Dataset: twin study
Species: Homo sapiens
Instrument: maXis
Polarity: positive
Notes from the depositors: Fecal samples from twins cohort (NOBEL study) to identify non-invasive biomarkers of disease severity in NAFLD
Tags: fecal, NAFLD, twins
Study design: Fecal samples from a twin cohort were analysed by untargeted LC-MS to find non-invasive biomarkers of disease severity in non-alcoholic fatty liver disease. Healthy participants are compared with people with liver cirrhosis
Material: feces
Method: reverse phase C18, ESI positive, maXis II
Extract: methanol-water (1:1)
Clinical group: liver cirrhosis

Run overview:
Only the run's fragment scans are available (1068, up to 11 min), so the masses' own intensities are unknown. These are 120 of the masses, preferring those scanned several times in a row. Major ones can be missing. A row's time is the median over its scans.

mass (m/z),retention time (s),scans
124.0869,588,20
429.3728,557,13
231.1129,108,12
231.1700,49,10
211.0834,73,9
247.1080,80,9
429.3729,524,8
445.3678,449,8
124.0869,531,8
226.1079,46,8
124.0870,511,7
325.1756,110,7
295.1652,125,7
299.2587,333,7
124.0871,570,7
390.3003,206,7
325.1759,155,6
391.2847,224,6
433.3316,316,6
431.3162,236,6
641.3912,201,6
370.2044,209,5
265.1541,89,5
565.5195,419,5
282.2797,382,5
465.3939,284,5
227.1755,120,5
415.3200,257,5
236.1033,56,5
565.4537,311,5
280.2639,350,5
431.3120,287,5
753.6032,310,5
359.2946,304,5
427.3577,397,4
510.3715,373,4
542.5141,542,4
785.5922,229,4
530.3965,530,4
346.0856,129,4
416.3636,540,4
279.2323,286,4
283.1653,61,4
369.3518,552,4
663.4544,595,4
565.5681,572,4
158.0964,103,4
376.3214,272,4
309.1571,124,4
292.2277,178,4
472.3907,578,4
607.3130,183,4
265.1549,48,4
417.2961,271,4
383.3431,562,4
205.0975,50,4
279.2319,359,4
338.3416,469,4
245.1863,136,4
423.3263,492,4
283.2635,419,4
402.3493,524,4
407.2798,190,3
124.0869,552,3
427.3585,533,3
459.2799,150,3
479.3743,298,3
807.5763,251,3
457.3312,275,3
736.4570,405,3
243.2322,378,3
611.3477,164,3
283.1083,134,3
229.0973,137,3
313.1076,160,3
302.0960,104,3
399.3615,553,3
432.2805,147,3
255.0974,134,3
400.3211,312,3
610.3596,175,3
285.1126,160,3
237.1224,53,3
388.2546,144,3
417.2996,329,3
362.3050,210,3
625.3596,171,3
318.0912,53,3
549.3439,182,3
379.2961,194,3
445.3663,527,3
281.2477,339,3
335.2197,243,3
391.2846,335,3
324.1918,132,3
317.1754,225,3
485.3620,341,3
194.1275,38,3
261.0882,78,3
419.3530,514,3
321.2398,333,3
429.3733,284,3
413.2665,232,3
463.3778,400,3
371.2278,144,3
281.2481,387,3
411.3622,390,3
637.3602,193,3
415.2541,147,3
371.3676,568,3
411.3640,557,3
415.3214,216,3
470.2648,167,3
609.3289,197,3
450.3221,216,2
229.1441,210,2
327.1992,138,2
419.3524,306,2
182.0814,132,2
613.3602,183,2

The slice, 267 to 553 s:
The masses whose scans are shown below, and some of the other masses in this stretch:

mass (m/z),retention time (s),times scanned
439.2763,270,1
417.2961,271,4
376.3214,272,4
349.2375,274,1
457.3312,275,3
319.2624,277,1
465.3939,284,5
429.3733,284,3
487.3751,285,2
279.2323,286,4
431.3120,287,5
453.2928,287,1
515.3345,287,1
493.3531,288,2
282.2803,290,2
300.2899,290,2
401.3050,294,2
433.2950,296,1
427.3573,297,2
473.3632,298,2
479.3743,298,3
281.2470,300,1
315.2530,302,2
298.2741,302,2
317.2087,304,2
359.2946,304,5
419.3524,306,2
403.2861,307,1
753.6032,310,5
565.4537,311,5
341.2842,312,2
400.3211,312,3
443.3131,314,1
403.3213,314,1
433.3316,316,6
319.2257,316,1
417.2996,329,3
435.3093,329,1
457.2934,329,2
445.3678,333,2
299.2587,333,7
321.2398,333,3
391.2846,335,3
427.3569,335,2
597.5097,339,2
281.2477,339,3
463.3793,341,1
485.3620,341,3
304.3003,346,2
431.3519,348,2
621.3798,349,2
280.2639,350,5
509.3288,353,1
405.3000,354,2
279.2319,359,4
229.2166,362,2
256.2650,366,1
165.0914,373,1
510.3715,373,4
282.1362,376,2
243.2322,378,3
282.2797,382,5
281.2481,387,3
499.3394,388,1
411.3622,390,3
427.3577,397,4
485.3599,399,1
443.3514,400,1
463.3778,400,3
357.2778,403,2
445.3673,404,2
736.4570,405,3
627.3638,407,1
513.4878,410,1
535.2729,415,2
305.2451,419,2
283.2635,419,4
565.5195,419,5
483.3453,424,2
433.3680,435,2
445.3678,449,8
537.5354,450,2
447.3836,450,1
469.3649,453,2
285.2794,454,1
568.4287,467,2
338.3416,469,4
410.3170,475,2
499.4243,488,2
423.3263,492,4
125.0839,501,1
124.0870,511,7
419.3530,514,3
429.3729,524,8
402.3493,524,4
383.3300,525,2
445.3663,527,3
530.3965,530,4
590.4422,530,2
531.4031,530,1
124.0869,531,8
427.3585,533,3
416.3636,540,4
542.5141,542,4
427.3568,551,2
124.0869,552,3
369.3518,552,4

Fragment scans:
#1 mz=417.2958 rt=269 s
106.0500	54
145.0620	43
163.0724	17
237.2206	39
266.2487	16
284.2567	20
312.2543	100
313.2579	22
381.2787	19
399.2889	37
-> C21H41N2O6+; most likely C21H40N2O6 as [M+H]+. No structure assigned. This scan alone may not settle the call. Estimated probability 0.75.
Peak assignments:
- 106.0500: C3H8NO3+
- 163.0724: C5H11N2O4+
- 237.2206: C16H29O+
- 266.2487: C17H32NO+
- 312.2543: C18H34NO3+
Structure candidates for C21H40N2O6 [M+H]+, most likely first:
- CCCCCCCCCCCCCC(O)CC(=O)NCC(=O)NC(CO)C(=O)O (in silico), p=0.09
- CCCCCCCCCCCCCCC(O)C(=O)NCC(=O)NC(CO)C(=O)O (in silico), p=0.03
- none of these, p=0.88

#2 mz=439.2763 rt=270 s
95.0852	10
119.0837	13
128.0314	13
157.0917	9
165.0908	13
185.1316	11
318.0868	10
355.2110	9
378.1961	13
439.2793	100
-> Comes out with scan 1, and together they fit one molecule, C21H40N2O6, as [M+H]+ there and [M+Na]+ here. That would make the ion C21H40N2NaO6+.

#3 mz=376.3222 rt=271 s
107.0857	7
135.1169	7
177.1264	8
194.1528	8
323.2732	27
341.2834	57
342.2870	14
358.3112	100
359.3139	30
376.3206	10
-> [M+H]+ of C24H41NO2; a weak lead is CC(CCC(N)=O)C1CCC2C3CCC4CC(O)CCC4(C)C3CCC12C or something close to it. Estimated probability 0.52.
Peak assignments:
- 107.0857: C8H11+
- 135.1169: C10H15+
- 323.2732: C24H35+
- 341.2834: C24H37O+
- 358.3112: C24H40NO+
- 376.3206: precursor
Structure candidates for C24H41NO2 [M+H]+, most likely first:
- CC(CCC(N)=O)C1CCC2C3CCC4CC(O)CCC4(C)C3CCC12C, p=0.36
- CC(CCC(N)=O)C1CCC2C3C(O)CC4CCCCC4(C)C3CCC12C, p=0.17
- none of these, p=0.47

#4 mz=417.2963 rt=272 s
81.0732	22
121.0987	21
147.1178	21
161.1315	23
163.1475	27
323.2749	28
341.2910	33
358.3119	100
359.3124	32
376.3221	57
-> Ion formula C21H41N2O6+; adduct and structure open. This scan alone may not settle the call. Some main peaks are unassigned, so the spectrum may be mixed.

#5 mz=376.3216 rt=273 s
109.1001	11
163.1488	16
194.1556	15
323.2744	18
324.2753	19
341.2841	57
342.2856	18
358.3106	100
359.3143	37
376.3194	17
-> Tentatively CC(CCC(N)=O)C1CCC2C3CCC4CC(O)CCC4(C)C3CCC12C (C24H41NO2, [M+H]+). This scan alone may not settle the call. Estimated probability 0.65.
Peak assignments:
- 163.1488: C12H19+
- 323.2744: C24H35+
- 341.2841: C24H37O+
- 358.3106: C24H40NO+
- 376.3194: precursor
Structure candidates, most likely first:
- CC(CCC(N)=O)C1CCC2C3CCC4CC(O)CCC4(C)C3CCC12C as [M+H]+, p=0.65
- CC(CCC=O)C1CCC2C3CC=C4CC(O)CCC4(C)C3CCC12C as [M+NH4]+, p=0.06
- none of these, p=0.29

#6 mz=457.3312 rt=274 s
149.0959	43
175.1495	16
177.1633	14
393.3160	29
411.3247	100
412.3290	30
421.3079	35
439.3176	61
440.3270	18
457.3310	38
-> C29H45O4+; most likely C29H44O4 as [M+H]+. No structure assigned. Estimated probability 0.79.
Peak assignments:
- 149.0959: C10H13O+
- 177.1633: C13H21+
- 393.3160: C28H41O+
- 411.3247: C28H43O2+
- 440.3270: C29H44O3+•
- 457.3310: precursor

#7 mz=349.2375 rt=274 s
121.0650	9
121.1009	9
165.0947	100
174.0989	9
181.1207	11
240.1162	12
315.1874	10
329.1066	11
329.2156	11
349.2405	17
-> C21H33O4+; most likely C21H32O4 as [M+H]+. No structure assigned. Some main peaks are unassigned, so the spectrum may be mixed.

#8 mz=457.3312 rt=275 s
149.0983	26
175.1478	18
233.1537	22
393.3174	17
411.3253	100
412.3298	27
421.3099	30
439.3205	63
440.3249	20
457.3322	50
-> C29H45O4+; most likely C29H44O4 as [M+H]+. No structure assigned. Estimated probability 0.77.
Peak assignments:
- 175.1478: C13H19+
- 233.1537: C15H21O2+
- 411.3253: C28H43O2+
- 421.3099: C29H41O2+
- 439.3205: C29H43O3+
- 457.3322: precursor

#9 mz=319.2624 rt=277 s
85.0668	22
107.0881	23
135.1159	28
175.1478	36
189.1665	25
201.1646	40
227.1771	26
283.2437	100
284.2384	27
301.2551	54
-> Ion formula C21H35O2+; adduct and structure open.

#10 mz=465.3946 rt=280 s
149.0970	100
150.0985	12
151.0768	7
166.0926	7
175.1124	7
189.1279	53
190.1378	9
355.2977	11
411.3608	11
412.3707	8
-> Ion formula probably C29H53O4+. Estimated probability 0.61.
Peak assignments:
- 149.0970: C10H13O+
- 175.1124: C12H15O+
- 189.1279: C13H17O+
- 411.3608: C29H47O+

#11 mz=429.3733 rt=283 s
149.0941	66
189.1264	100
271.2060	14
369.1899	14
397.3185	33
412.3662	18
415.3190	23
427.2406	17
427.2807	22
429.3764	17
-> Ion formula probably C29H49O2+. Some main peaks are unassigned, so the spectrum may be mixed.

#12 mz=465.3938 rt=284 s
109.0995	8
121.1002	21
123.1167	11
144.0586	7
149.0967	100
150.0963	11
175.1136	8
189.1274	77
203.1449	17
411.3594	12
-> Ion formula probably C29H53O4+. Estimated probability 0.61.
Peak assignments:
- 123.1167: C9H15+
- 149.0967: C10H13O+
- 189.1274: C13H17O+

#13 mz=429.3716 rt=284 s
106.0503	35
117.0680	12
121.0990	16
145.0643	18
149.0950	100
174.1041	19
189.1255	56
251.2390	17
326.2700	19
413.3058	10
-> Fragments with one fitting formula: 106.0503 C3H8NO3+.

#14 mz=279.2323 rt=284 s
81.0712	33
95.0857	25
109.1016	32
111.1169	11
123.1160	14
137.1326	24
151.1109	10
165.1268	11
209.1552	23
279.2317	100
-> Ion formula C18H31O2+; adduct and structure open.

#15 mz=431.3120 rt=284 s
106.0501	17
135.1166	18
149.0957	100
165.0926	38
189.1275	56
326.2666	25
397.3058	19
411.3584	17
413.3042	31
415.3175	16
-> Ion formula probably C22H43N2O6+. This scan alone may not settle the call. Estimated probability 0.82.
Peak assignments:
- 106.0501: C3H8NO3+
- 135.1166: C10H15+
- 149.0957: C10H13O+
- 189.1275: C13H17O+

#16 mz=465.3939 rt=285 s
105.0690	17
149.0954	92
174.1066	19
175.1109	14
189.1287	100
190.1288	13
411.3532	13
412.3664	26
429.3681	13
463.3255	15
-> No confident match or formula.

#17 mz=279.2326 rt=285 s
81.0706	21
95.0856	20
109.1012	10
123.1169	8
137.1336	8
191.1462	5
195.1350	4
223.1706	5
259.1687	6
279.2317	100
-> Ion formula C18H31O2+; adduct and structure open.

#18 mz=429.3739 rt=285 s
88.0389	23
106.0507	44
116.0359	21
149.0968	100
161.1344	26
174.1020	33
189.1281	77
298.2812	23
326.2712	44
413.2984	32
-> Fragments with one fitting formula: 174.1020 C10H12N3+, 149.0968 C10H13O+, 106.0507 C3H8NO3+, 88.0389 C3H6NO2+.

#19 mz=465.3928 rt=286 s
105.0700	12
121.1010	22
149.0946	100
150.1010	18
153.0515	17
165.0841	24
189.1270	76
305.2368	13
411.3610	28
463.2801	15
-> Precursor loses 3 H2O to 411.3610. Fragments with one fitting formula: 121.1010 C9H13+, 105.0700 C8H9+.

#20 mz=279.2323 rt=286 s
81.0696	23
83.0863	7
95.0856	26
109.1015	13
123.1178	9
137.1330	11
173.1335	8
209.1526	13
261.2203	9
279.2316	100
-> Ion formula C18H31O2+; adduct and structure open. This scan alone may not settle the call. Estimated probability 0.98.
Peak assignments:
- 81.0696: C6H9+
- 83.0863: C6H11+
- 95.0856: C7H11+
- 109.1015: C8H13+
- 123.1178: C9H15+
- 137.1330: C10H17+
- 261.2203: C18H29O+
- 279.2316: precursor

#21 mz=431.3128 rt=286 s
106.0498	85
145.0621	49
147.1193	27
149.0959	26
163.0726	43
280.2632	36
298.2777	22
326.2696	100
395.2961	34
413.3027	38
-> Ion formula probably C22H43N2O6+. This scan alone may not settle the call. Estimated probability 0.80.
Peak assignments:
- 106.0498: C3H8NO3+
- 149.0959: C10H13O+
- 280.2632: C18H34NO+
- 326.2696: C19H36NO3+
- 413.3027: C22H41N2O5+

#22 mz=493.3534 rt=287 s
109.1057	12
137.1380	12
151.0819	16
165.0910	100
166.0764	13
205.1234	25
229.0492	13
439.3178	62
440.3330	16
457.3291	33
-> Ion formula probably C29H49O6+.

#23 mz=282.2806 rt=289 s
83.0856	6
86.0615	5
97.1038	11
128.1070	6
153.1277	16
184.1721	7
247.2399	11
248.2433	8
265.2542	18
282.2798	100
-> Ion formula C18H36NO+; adduct and structure open. This scan alone may not settle the call.

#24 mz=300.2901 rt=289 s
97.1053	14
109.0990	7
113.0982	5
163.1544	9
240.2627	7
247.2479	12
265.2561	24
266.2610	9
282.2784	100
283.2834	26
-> Ion formula C18H38NO2+; adduct and structure open. Estimated probability 1.00.
Peak assignments:
- 282.2784: C18H36NO+

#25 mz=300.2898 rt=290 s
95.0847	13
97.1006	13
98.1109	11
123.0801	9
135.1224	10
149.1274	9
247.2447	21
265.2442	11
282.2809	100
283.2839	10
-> Ion formula C18H38NO2+; adduct and structure open.

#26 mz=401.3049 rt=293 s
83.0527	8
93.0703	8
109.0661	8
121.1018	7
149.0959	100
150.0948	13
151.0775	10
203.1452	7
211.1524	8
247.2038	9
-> Ion formula C26H41O3+; adduct and structure open. Estimated probability 0.98.
Peak assignments:
- 93.0703: C7H9+
- 121.1018: C9H13+
- 149.0959: C10H13O+
Structure candidates, most likely first:
- COC(=O)CCC(C)C1CCC2C3C(=O)C=C4CC(C)CCC4(C)C3CCC12C as [M+H]+, p=0.07
- Maxacalcitol, C=C1C(=CC=C2CCCC3(C)C2CCC3C(C)OCCC(C)(C)O)CC(O)CC1O as [M+H-H2O]+, p=0.05
- none of these, p=0.88

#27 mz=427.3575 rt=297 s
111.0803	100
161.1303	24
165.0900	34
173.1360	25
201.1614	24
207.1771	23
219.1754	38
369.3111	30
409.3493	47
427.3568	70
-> Ion formula C29H47O2+; adduct and structure open.

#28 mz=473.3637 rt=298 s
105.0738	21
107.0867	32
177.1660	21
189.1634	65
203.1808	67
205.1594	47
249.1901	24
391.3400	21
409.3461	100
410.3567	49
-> Ion formula C30H49O4+; adduct and structure open.

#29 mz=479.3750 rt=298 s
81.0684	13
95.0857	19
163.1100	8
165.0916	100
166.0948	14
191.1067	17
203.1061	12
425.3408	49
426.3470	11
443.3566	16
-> Ion formula probably C29H51O5+. This scan alone may not settle the call. Estimated probability 0.75.
Peak assignments:
- 95.0857: C7H11+
- 165.0916: C10H13O2+
- 191.1067: C12H15O2+
- 203.1061: C13H15O2+
- 425.3408: C29H45O2+

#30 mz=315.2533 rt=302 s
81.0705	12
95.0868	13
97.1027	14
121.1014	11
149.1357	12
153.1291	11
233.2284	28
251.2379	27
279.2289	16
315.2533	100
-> Ion formula C18H35O4+; adduct and structure open.

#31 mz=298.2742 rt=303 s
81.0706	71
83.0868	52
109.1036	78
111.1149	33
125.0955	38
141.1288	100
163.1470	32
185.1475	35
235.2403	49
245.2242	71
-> Ion formula probably C18H36NO2+.

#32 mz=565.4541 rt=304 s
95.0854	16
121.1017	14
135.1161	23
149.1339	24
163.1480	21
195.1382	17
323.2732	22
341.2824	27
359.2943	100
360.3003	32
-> Fragments with one fitting formula: 163.1480 C12H19+, 121.1017 C9H13+, 95.0854 C7H11+.

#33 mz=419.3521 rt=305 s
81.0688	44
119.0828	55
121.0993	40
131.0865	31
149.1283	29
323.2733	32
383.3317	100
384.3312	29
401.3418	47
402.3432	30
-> Ion formula C27H47O3+; adduct and structure open. Some main peaks are unassigned, so the spectrum may be mixed.

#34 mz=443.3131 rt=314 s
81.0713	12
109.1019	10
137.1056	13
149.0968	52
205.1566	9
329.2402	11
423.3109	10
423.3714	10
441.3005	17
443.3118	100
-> Ion formula probably C26H44NaO4+. This ion alone may not settle the call.

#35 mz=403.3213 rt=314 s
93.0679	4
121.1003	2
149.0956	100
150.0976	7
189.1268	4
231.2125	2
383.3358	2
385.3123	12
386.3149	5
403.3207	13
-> Ion formula C26H43O3+; adduct and structure open. This scan alone may not settle the call. Estimated probability 0.96.
Peak assignments:
- 149.0956: C10H13O+
- 403.3207: precursor
Structure candidates for C26H42O3 [M+H]+, most likely first:
- CC(=O)Oc1c(C)c(C)c2c(c1C)CCC(C)(CCCC(C)CCCC(C)C)O2, p=0.09
- Cc1cc(C)c2c(c1C)OC(C)(CCCC(C)CCCC(C)CCC(=O)O)CC2 (in silico), p=0.08
- Cc1c(C)c2c(c(C)c1CC(=O)O)CCC(C)(CCCC(C)CCCC(C)C)O2, p=0.03
- none of these, p=0.80

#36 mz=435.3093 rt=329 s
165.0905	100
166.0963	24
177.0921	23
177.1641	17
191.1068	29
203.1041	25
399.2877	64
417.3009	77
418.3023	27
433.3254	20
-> Precursor loses 2 H2O to 399.2877.

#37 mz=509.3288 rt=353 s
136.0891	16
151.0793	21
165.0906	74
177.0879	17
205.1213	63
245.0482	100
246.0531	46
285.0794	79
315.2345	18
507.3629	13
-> Ion formula probably C29H49O5S+. Estimated probability 0.59.
Peak assignments:
- 136.0891: C9H12O+•
- 151.0793: C6H15O2S+
- 165.0906: C10H13O2+
- 245.0482: C10H13O5S+
- 285.0794: C13H17O5S+
- 315.2345: C18H35O2S+

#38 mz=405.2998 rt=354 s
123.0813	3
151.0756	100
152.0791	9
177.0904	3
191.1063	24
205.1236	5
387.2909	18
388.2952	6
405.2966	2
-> Ion formula C25H41O4+; adduct and structure open. Estimated probability 1.00. Class: Prenol lipids.
Peak assignments:
- 151.0756: C9H11O2+
- 191.1063: C12H15O2+
- 387.2909: C25H39O3+
- 405.2966: precursor

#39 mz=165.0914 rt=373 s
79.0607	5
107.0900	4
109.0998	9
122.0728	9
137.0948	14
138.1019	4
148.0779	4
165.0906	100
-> Ion formula C10H13O2+; adduct and structure open.

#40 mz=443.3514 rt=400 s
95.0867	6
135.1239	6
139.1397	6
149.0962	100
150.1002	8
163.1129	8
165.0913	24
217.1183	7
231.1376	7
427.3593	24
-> Ion formula C29H47O3+; adduct and structure open. Estimated probability 0.93.
Peak assignments:
- 149.0962: C10H13O+
- 165.0913: C10H13O2+
- 231.1376: C15H19O2+

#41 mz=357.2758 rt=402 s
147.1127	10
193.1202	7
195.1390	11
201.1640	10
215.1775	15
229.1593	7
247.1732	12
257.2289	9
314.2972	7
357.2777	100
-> Fragments with one fitting formula: 147.1127 C6H15N2O2+.

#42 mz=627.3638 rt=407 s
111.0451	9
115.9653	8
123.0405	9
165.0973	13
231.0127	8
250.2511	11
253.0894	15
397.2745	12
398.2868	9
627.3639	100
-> Ion formula probably C38H52NaO6+. This ion alone may not settle the call.

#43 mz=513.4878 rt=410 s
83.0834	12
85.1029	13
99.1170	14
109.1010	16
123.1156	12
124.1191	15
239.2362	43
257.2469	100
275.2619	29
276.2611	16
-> Ion formula C32H65O4+; adduct and structure open. Estimated probability 0.98.
Peak assignments:
- 99.1170: C7H15+
- 109.1010: C8H13+
- 239.2362: C16H31O+
- 257.2469: C16H33O2+

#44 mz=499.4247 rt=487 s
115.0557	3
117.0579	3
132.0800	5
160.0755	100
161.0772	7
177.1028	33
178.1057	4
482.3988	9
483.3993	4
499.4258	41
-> [M+H]+ of C32H54N2O2; probably N-behenoyl-5-hydroxytryptamide, CCCCCCCCCCCCCCCCCCCCCC(=O)NCCc1c[nH]c2ccc(O)cc12 or a near isomer. Estimated probability 0.86. Class: Indoles and derivatives.
Peak assignments:
- 132.0800: C9H10N+
- 160.0755: C10H10NO+
- 177.1028: C10H13N2O+
- 482.3988: C32H52NO2+
- 499.4258: precursor

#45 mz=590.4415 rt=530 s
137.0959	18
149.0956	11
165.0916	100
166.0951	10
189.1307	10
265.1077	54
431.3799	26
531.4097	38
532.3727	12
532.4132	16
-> C35H60NO6+; most likely C35H56O6 as [M+NH4]+. No structure assigned. Estimated probability 0.82.
Peak assignments:
- 137.0959: C9H13O+
- 149.0956: C10H13O+
- 165.0916: C10H13O2+
- 265.1077: C14H17O5+
Structure candidates for C35H56O6 [M+NH4]+, most likely first:
- Cc1c(C)c2c(c(C)c1OC(=O)C1(C)COC(=O)OC1)CCC(C)(CCCC(C)CCCC(C)CCCC(C)C)O2, p=0.38
- Cc1c(C)c2c(c(C)c1OC(=O)CCC(=O)O)CCC(C)(C(CC=O)CCC(C)CCCC(C)CCCC(C)C)O2, p=0.22
- none of these, p=0.40

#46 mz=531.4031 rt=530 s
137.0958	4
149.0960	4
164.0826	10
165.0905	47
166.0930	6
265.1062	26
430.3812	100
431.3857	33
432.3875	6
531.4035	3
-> vitamin e succinate, Cc1c(C)c2c(c(C)c1OC(=O)CCC(=O)O)CCC(C)(CCCC(C)CCCC(C)CCCC(C)C)O2 or a close isomer (C33H54O5, [M+H]+). Estimated probability 0.92.
Peak assignments:
- 149.0960: C10H13O+
- 165.0905: C10H13O2+
- 265.1062: C14H17O5+
- 430.3812: C29H50O2+•
- 531.4035: precursor

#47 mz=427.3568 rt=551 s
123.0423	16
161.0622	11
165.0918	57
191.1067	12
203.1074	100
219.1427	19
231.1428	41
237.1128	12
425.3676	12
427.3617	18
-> Ion formula probably C29H47O2+. Estimated probability 0.88.
Peak assignments:
- 165.0918: C10H13O2+
- 191.1067: C12H15O2+
- 203.1074: C13H15O2+
- 427.3617: precursor

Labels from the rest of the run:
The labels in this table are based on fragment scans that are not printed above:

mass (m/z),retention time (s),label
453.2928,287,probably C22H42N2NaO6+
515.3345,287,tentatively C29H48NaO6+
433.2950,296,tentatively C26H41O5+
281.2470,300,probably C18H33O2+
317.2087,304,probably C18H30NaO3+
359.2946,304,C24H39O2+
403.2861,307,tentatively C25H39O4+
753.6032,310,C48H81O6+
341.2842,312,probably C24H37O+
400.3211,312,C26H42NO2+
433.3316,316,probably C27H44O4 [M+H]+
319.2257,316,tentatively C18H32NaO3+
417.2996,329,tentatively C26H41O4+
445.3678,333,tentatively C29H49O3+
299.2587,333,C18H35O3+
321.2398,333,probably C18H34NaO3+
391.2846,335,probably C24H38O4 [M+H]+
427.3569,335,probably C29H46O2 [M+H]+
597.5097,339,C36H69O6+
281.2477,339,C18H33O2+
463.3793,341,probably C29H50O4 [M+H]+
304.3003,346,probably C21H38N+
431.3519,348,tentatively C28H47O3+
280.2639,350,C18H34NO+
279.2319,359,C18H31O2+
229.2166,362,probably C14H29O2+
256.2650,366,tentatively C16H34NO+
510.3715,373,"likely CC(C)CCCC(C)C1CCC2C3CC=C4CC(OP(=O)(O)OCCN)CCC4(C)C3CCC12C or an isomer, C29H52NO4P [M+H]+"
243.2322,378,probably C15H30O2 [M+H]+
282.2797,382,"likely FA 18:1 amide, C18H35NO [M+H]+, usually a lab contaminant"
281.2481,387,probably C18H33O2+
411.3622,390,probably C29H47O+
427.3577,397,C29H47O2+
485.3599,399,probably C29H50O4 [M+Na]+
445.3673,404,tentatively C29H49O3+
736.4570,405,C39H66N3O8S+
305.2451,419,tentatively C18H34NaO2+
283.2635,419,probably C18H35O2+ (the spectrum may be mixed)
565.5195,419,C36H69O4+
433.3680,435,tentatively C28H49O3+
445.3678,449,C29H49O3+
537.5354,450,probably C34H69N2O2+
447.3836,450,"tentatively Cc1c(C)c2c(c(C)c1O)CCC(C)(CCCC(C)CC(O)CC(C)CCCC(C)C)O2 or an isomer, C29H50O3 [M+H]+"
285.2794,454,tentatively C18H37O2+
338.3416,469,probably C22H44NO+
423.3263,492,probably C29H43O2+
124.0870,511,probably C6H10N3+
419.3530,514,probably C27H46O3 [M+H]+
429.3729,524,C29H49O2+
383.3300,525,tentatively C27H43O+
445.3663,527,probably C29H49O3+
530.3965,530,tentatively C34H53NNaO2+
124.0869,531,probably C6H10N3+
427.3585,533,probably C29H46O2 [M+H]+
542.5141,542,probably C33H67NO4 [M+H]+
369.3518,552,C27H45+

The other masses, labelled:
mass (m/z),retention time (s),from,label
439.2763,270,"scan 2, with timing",probably [M+Na]+ of the molecule that gives 417.2961 (C21H40N2O6)
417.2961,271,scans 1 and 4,probably C21H40N2O6 [M+H]+
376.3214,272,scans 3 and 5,"tentatively CC(CCC(N)=O)C1CCC2C3CCC4CC(O)CCC4(C)C3CCC12C or an isomer, C24H41NO2 [M+H]+"
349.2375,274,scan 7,probably C21H32O4 [M+H]+ (the spectrum may be mixed)
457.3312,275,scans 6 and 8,probably C29H44O4 [M+H]+
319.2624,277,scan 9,probably C21H35O2+
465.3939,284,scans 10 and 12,tentatively C29H53O4+
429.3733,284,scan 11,tentatively C29H49O2+ (the spectrum may be mixed)
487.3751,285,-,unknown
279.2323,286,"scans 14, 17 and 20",probably C18H31O2+
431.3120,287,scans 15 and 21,tentatively C22H43N2O6+
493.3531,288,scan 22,tentatively C29H49O6+
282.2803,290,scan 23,probably C18H36NO+
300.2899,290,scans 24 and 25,C18H38NO2+
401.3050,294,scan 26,C26H41O3+
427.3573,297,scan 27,probably C29H47O2+
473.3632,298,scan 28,probably C30H49O4+
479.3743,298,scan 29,tentatively C29H51O5+
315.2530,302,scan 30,probably C18H35O4+
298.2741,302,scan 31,tentatively C18H36NO2+
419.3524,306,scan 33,probably C27H47O3+ (the spectrum may be mixed)
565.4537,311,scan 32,unknown
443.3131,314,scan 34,tentatively C26H44NaO4+
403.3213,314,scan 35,probably C26H43O3+
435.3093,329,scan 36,unknown
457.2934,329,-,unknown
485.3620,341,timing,probably [M+Na]+ of the molecule that gives 463.3793 (C29H50O4)
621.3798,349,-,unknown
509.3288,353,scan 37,tentatively C29H49O5S+
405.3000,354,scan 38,C25H41O4+
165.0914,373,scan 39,probably C10H13O2+
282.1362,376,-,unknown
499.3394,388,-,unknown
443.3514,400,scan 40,C29H47O3+
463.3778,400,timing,probably [M+H]+ of the molecule that gives 485.3599 (C29H50O4)
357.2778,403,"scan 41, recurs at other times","unknown (perhaps background, or a peak's tail)"
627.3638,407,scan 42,tentatively C38H52NaO6+
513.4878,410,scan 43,C32H65O4+
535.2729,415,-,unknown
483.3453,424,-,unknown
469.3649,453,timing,probably [M+Na]+ of the molecule that gives 447.3836 (C29H50O3)
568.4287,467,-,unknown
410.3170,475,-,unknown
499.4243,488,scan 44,"likely N-behenoyl-5-hydroxytryptamide or an isomer, C32H54N2O2 [M+H]+"
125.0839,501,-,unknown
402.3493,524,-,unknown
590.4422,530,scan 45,probably C35H56O6 [M+NH4]+
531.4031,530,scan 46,"vitamin e succinate or an isomer, C33H54O5 [M+H]+"
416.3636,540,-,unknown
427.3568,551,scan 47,tentatively C29H47O2+
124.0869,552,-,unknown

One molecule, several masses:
- At 271 s, 2 masses probably come from one molecule, C21H40N2O6: 417.2961 [M+H]+ and 439.2763 [M+Na]+.
- At 341 s, 2 masses probably come from one molecule, C29H50O4: 463.3793 [M+H]+ and 485.3620 [M+Na]+.
- At 399 s, 2 masses probably come from one molecule, C29H50O4: 485.3599 [M+Na]+ and 463.3778 [M+H]+.
- At 450 s, 2 masses probably come from one molecule, tentatively Cc1c(C)c2c(c(C)c1O)CCC(C)(CCCC(C)CC(O)CC(C)CCCC(C)C)O2 or an isomer (C29H50O3): 447.3836 [M+H]+ and 469.3649 [M+Na]+.